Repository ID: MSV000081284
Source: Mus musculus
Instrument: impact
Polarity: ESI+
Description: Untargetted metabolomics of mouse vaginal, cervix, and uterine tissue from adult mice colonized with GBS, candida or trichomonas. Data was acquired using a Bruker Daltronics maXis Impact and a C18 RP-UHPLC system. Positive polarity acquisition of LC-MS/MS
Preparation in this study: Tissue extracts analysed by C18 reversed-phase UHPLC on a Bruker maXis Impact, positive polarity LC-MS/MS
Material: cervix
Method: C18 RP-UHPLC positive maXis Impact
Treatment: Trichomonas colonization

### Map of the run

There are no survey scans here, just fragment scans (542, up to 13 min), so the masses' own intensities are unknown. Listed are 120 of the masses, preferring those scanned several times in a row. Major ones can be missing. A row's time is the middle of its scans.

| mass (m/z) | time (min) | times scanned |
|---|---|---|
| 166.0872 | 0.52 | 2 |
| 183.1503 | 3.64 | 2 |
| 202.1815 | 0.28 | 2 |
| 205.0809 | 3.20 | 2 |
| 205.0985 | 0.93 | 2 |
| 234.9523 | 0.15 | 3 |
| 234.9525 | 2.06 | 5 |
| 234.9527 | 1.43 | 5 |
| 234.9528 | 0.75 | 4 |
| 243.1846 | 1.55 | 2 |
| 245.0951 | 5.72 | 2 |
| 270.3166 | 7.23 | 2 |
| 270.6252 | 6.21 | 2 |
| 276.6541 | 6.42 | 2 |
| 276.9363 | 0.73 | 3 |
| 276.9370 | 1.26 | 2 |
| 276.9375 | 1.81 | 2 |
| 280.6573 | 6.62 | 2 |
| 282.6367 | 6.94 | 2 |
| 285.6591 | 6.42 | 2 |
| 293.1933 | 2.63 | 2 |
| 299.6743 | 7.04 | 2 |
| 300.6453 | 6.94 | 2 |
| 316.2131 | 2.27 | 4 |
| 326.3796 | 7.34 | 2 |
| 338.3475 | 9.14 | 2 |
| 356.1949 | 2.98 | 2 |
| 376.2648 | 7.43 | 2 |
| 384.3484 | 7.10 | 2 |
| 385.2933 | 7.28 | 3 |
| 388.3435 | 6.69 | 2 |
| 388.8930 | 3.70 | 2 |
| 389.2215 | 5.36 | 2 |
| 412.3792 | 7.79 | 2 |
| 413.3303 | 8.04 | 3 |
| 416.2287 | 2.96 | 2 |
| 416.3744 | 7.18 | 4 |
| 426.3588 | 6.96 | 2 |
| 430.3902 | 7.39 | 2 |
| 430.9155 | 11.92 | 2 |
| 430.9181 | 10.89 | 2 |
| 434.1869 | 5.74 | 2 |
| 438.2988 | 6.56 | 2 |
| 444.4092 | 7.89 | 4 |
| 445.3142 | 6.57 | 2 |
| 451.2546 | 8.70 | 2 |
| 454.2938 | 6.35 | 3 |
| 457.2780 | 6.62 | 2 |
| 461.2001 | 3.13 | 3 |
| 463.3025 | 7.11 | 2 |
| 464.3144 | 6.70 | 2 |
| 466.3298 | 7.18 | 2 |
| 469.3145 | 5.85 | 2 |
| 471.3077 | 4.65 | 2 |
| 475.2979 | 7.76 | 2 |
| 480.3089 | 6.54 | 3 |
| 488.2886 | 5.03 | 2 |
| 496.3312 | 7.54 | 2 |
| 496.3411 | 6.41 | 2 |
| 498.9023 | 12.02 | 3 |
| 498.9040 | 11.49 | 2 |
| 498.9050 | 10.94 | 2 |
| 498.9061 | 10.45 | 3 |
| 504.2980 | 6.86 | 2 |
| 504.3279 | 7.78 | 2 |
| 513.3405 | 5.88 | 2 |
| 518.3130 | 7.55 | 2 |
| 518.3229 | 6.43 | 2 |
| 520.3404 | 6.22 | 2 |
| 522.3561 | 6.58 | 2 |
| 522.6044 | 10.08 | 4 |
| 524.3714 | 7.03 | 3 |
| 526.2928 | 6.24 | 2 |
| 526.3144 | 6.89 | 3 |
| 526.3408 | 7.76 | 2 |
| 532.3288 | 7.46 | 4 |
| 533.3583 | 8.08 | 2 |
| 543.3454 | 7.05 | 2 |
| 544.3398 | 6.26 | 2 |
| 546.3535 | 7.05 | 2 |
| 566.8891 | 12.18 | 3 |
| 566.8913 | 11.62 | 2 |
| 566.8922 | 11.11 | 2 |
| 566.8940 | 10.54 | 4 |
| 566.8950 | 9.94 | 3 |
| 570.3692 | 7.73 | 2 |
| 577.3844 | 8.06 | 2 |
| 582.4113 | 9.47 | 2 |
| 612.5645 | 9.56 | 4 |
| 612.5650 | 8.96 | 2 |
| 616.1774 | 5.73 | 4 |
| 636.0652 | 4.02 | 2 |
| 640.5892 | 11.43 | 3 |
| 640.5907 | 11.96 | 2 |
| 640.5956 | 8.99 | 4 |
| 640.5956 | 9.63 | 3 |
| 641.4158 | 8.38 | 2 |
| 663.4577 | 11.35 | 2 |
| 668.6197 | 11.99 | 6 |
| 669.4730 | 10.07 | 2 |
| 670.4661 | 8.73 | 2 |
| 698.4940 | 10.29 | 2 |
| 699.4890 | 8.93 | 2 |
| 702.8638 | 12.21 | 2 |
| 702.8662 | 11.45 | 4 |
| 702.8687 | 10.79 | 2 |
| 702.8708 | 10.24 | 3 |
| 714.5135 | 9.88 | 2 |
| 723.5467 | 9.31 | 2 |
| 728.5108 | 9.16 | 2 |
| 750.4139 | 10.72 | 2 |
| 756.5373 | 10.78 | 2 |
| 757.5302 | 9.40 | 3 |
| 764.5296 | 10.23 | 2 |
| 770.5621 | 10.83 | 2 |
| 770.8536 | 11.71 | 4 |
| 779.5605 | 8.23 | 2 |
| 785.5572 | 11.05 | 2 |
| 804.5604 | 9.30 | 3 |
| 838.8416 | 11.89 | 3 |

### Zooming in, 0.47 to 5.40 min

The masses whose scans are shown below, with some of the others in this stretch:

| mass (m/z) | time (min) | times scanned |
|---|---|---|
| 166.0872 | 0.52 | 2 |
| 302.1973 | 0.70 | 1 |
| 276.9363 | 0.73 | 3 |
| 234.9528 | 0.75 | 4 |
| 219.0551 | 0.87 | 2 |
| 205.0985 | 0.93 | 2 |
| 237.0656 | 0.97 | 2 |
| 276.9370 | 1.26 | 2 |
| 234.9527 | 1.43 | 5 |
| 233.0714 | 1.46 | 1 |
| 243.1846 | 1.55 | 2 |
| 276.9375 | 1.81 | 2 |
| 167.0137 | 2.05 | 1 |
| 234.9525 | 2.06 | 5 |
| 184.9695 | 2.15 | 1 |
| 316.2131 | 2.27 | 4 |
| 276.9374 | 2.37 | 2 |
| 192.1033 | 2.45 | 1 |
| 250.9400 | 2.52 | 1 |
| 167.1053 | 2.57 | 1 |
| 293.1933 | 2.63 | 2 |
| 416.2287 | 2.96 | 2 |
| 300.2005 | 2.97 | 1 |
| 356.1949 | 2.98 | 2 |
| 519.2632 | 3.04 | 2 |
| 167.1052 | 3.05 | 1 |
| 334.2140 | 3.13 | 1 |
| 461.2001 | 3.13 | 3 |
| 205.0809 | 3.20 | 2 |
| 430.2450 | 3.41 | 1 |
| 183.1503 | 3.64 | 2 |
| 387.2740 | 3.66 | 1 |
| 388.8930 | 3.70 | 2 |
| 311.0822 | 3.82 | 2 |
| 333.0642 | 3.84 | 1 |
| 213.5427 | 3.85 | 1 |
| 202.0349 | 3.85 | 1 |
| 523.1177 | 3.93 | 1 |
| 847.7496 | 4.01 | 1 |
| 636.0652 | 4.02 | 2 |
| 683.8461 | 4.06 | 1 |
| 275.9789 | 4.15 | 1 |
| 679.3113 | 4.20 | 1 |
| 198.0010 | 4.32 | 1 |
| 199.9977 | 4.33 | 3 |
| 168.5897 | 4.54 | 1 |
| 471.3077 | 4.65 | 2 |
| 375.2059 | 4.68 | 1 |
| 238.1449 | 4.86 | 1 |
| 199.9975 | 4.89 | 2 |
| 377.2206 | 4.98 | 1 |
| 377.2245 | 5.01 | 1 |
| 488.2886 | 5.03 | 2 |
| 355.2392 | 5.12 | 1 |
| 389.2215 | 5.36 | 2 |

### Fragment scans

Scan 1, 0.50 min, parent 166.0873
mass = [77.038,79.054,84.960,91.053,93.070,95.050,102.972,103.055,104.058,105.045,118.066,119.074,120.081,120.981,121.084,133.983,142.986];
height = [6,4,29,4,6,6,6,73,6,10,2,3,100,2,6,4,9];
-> Formula C9H11NO2, ion [M+H]+. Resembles Phenylalanine (NC(Cc1ccccc1)C(=O)O) but not peak for peak; possibly an isomer.
Fragment ions: 120.081 = C8H10N+ (CH2O2 lost) | 118.066 = C8H8N+ (CH4O2 lost) | 103.055 = C8H7+ (CH5NO2 lost) | 95.050 = C6H7O+ (C3H5NO lost) | 93.070 = C7H9+ (C2H3NO2 lost) | 91.053 = C7H7+ (C2H5NO2 lost) | 79.054 = C6H7+ (C3H5NO2 lost)

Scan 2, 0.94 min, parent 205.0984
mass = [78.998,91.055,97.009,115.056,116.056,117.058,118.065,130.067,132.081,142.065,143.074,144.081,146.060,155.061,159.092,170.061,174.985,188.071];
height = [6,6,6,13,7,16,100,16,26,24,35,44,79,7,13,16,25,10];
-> Level 2: Tryptophan | C11H12N2O2 | [M+H]+ | NC(Cc1c[nH]c2ccccc12)C(=O)O.
Fragment ions: 188.071 = C11H10NO2+ (NH3 lost) | 170.061 = C11H8NO+ (H2O + NH3 lost) | 159.092 = C10H11N2+ tryptophan immonium | 146.060 = C9H8NO+ (C2H5NO lost) | 144.081 = C10H10N+ (CH3NO2 lost) | 142.065 = C10H8N+ (CH5NO2 lost) | 132.081 = C9H10N+ (C2H3NO2 lost) | 130.067 = C9H8N+ indolylmethyl (quinolinium) | 118.065 = C8H8N+ (C3H5NO2 lost) | 115.056 = C9H7+ (C2H6N2O2 lost) | 91.055 = C7H7+

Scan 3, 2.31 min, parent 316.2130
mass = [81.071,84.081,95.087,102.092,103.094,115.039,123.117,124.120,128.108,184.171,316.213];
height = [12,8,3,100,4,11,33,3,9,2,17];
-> Likely formula C16H29NO5 ([M+H]+, ion C16H30NO5+). Estimated probability 0.92.
Fragment ions: 316.213 = precursor | 128.108 = C7H14NO+ | 123.117 = C9H15+ | 115.039 = C5H7O3+ | 102.092 = C5H12NO+ | 84.081 = C5H10N+ | 81.071 = C6H9+
Possible structures for C16H29NO5 [M+H]+ (probability): COC(=O)CCC(=O)OCCN1C(C)(C)CC(O)CC1(C)C 11% | CC1(C)CC(OC(=O)CCCC(=O)O)CC(C)(C)N1CCO (in silico) 3% | COC(=O)CCC(=O)OC1CC(C)(C)N(CCO)C(C)(C)C1 (in silico) 3% | something else 83%

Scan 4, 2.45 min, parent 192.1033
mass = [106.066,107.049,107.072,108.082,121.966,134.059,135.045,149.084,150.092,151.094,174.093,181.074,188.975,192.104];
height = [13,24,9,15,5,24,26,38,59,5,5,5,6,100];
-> Composition C11H14NO2+; not identified further. Estimated probability 1.00. Class: Pyridines and derivatives.
Fragment ions: 192.104 = precursor | 174.093 = C11H12NO+ (H2O lost) | 150.092 = C9H12NO+ (C2H2O lost) | 135.045 = C8H7O2+ (C3H7N lost) | 108.082 = C7H10N+ (C4H4O2 lost) | 107.049 = C7H7O+ (C4H7NO lost) | 106.066 = C7H8N+ (C4H6O2 lost)

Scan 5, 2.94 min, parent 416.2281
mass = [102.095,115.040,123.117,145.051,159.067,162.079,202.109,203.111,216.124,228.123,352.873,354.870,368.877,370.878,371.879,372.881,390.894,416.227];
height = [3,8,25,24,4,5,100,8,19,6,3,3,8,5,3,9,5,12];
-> Likely formula C20H33NO8 ([M+H]+, ion C20H34NO8+). Estimated probability 0.92.
Fragment ions: 416.227 = precursor | 228.123 = C11H18NO4+ | 216.124 = C10H18NO4+ | 202.109 = C9H16NO4+ | 159.067 = C7H11O4+ | 145.051 = C6H9O4+ | 123.117 = C9H15+ | 115.040 = C5H7O3+
Possible structures for C20H33NO8 [M+H]+ (probability): COC(=O)CCC(=O)OC1CC(C)(C)N(CCOC(=O)CCC(=O)O)C(C)(C)C1 (in silico) 21% | something else 79%

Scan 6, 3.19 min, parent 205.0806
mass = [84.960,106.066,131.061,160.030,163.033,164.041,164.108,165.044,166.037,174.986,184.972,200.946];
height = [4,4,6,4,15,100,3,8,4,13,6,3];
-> Likely formula C11H12N2S ([M+H]+, ion C11H13N2S+). Estimated probability 0.93.
Fragment ions: 163.033 = C8H7N2S+ (C3H6 lost) | 131.061 = C8H7N2+ (C3H6S lost)

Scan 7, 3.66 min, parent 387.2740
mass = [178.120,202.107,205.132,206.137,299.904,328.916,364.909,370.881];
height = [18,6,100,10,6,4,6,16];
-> Composition C20H36N4NaO2+; not identified further. Estimated probability 0.98.
Fragment ions: 205.132 = C10H18N2NaO+ | 178.120 = C9H17NNaO+

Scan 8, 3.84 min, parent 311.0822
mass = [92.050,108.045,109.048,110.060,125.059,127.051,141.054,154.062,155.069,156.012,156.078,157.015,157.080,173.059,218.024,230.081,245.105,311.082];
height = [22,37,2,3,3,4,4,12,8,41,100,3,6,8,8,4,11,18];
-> Composition C12H15N4O4S+; not identified further. Estimated probability 1.00.
Fragment ions: 311.082 = precursor | 245.105 = C12H13N4O2+ (H2O2S lost) | 218.024 = C6H8N3O4S+ (C6H7N lost) | 156.078 = C6H10N3O2+ | 156.012 = C6H6NO2S+ | 154.062 = C6H8N3O2+ | 108.045 = C6H6NO+ | 92.050 = C6H6N+

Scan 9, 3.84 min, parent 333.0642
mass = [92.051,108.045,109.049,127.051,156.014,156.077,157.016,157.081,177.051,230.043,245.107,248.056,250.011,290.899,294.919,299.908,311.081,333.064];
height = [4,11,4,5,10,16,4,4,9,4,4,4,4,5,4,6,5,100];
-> [M+Na]+ of C12H14N4O4S; best candidate, uncertain: Sulfadimethoxine, COc1cc(NS(=O)(=O)c2ccc(N)cc2)nc(OC)n1. Estimated probability 0.69. Class: Benzene and substituted derivatives.
Fragment ions: 333.064 = precursor | 230.043 = C10H9NNaO4+ | 156.077 = C6H10N3O2+ | 127.051 = C5H7N2O2+ | 108.045 = C6H6NO+ | 92.051 = C6H6N+
Possible structures for C12H14N4O4S [M+Na]+ (probability): Sulfadimethoxine, COc1cc(NS(=O)(=O)c2ccc(N)cc2)nc(OC)n1 69% | sulphamoprine, COc1cc(OC)nc(NS(=O)(=O)c2ccc(N)cc2)n1 5% | Sulfadoxine, COc1ncnc(NS(=O)(=O)c2ccc(N)cc2)c1OC 4% | something else 22%

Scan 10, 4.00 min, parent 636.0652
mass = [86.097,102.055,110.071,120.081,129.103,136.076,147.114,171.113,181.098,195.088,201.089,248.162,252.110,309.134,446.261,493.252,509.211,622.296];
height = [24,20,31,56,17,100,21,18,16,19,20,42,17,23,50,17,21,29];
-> Fragments with one fitting formula: 120.081 C8H10N+, 102.055 C4H8NO2+, 86.097 C5H12N+. No formula scored well. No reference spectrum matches.

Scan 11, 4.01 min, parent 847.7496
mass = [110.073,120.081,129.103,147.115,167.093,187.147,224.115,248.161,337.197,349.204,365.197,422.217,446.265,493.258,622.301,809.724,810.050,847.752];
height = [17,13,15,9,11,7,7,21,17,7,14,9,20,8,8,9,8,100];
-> No formula scored well. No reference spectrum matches.

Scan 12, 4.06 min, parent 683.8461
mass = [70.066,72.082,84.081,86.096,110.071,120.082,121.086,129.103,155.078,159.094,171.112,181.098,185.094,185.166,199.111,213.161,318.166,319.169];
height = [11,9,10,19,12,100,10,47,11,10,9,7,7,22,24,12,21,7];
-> Fragments with one fitting formula: 120.082 C8H10N+, 86.096 C5H12N+, 84.081 C5H10N+, 72.082 C4H10N+, 70.066 C4H8N+. No formula scored well. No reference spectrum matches.

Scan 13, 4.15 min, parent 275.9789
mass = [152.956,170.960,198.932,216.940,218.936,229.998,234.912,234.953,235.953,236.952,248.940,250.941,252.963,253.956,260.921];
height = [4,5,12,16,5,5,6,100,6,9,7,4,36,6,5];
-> Likely inorganic or metal-containing ion. Estimated probability 0.80.

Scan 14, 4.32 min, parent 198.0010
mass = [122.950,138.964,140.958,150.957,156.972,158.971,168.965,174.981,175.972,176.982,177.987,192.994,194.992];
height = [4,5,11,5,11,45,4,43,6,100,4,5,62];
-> Likely inorganic or metal-containing ion. Estimated probability 0.80.

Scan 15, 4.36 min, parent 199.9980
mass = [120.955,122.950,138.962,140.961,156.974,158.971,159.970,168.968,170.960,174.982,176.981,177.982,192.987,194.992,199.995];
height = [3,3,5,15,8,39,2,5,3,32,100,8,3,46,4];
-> Likely inorganic or metal-containing ion. Estimated probability 0.80.

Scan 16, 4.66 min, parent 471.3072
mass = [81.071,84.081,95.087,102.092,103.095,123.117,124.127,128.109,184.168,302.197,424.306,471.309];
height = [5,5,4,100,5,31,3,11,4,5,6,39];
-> Likely formula C24H42N2O7 ([M+H]+, ion C24H43N2O7+). Estimated probability 0.80.
Fragment ions: 471.309 = precursor | 302.197 = C15H28NO5+ | 128.109 = C7H14NO+ | 123.117 = C9H15+ | 102.092 = C5H12NO+ | 84.081 = C5H10N+ | 81.071 = C6H9+

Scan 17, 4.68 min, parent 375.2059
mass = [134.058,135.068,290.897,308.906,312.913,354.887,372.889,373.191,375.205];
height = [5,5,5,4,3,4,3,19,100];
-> Ion formula probably C24H27N2O2+. This scan alone may not settle the call.

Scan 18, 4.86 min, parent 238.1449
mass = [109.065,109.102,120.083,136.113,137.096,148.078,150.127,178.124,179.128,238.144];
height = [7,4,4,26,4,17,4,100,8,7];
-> Likely formula C13H19NO3 ([M+H]+, ion C13H20NO3+). Estimated probability 0.86.
Fragment ions: 238.144 = precursor | 178.124 = C11H16NO+ (C2H4O2 lost) | 136.113 = C9H14N+ | 109.102 = C8H13+ | 109.065 = C7H9O+

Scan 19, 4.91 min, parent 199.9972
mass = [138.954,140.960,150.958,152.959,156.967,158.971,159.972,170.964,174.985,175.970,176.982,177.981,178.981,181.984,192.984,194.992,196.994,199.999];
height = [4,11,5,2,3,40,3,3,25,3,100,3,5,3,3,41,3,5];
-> Likely inorganic or metal-containing ion. Estimated probability 0.80.

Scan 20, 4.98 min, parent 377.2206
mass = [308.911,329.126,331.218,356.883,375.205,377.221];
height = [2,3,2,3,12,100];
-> Ion formula probably C24H29N2O2+. This scan alone may not settle the call.

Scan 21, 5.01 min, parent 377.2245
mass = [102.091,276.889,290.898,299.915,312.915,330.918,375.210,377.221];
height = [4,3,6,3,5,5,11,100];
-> Ion formula probably C24H29N2O2+. This scan alone may not settle the call.

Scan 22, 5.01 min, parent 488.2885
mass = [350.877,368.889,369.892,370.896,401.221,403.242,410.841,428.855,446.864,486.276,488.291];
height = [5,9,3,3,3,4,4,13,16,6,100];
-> Ion formula probably C28H39N3NaO3+. This scan alone may not settle the call.

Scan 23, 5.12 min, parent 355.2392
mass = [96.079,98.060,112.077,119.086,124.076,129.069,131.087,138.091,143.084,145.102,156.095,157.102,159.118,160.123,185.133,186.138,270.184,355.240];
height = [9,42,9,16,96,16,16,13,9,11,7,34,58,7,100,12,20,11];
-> Ion formula probably C22H31N2O2+. Estimated probability 0.77.
Fragment ions: 355.240 = precursor | 185.133 = C14H17+ | 159.118 = C12H15+ | 157.102 = C12H13+ | 145.102 = C11H13+ | 138.091 = C8H12NO+ | 131.087 = C10H11+ | 129.069 = C10H9+ | 124.076 = C7H10NO+ | 119.086 = C9H11+ | 112.077 = C6H10NO+ | 98.060 = C5H8NO+

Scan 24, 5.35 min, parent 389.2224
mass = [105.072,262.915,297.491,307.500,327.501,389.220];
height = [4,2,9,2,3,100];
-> Ion formula probably C21H25N8+. This scan alone may not settle the call.

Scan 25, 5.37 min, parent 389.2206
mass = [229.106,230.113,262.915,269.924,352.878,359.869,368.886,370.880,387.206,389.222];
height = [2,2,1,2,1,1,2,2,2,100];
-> Ion formula probably C23H30N2NaO2+. This scan alone may not settle the call.

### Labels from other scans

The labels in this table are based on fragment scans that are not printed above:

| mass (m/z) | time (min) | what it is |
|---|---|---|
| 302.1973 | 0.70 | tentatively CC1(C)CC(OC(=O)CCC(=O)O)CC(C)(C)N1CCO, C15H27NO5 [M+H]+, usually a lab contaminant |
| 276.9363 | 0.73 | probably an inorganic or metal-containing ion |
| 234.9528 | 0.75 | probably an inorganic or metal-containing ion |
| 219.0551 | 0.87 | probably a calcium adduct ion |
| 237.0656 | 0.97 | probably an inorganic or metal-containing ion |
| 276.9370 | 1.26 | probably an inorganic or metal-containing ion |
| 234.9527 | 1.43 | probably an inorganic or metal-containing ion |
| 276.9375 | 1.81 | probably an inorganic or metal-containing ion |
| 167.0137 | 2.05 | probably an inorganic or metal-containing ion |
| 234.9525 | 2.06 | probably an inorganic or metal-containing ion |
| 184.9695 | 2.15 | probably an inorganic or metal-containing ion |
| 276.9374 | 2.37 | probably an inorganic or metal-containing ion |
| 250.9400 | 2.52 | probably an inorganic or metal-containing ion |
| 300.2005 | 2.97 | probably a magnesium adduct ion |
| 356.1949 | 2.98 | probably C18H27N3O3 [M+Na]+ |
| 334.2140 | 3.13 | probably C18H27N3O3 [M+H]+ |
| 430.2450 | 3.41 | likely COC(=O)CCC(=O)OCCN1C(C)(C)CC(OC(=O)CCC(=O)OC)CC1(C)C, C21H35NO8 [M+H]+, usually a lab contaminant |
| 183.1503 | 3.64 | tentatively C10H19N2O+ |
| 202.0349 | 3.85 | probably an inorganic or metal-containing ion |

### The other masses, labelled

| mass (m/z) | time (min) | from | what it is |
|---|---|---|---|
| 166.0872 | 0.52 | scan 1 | tentatively Phenylalanine or an isomer, C9H11NO2 [M+H]+ |
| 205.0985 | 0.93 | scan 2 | putatively Tryptophan, C11H12N2O2 [M+H]+ |
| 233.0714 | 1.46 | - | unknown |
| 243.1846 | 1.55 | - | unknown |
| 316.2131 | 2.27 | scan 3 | probably C16H29NO5 [M+H]+ |
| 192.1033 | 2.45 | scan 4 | C11H14NO2+ |
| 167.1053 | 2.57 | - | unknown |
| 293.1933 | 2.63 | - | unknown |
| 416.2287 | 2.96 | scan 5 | probably C20H33NO8 [M+H]+ |
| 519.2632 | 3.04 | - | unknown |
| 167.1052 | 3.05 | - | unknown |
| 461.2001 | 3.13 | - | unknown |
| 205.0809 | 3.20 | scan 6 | probably C11H12N2S [M+H]+ |
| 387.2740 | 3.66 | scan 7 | C20H36N4NaO2+ |
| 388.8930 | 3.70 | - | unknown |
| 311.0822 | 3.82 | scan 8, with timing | probably [M+H]+ of the molecule that gives 333.0642 (tentatively Sulfadimethoxine), often an added standard |
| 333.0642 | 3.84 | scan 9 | tentatively Sulfadimethoxine, C12H14N4O4S [M+Na]+, often an added standard |
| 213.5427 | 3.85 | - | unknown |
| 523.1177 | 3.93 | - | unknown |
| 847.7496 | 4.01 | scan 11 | unknown |
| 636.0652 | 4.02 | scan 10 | unknown |
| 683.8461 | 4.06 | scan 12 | unknown |
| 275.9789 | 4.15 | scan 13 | probably an inorganic or metal-containing ion |
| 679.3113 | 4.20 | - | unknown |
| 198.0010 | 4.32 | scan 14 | probably an inorganic or metal-containing ion |
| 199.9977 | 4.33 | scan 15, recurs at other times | probably an inorganic or metal-containing ion (perhaps background, or a peak's tail) |
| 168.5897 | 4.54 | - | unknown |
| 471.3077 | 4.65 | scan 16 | probably C24H42N2O7 [M+H]+ |
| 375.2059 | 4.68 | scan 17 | tentatively C24H27N2O2+ |
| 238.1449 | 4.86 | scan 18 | probably C13H19NO3 [M+H]+ |
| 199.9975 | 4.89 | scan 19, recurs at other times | probably an inorganic or metal-containing ion (perhaps background, or a peak's tail) |
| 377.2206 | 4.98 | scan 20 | tentatively C24H29N2O2+ |
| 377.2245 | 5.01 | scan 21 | tentatively C24H29N2O2+ |
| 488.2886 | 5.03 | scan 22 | tentatively C28H39N3NaO3+ |
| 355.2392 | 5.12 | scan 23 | tentatively C22H31N2O2+ |
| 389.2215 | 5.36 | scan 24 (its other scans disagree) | tentatively C21H25N8+ |

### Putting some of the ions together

- At 3.84 min, 2 masses probably come from one molecule, tentatively Sulfadimethoxine (C12H14N4O4S), often an added standard: 333.0642 [M+Na]+ and 311.0822 [M+H]+.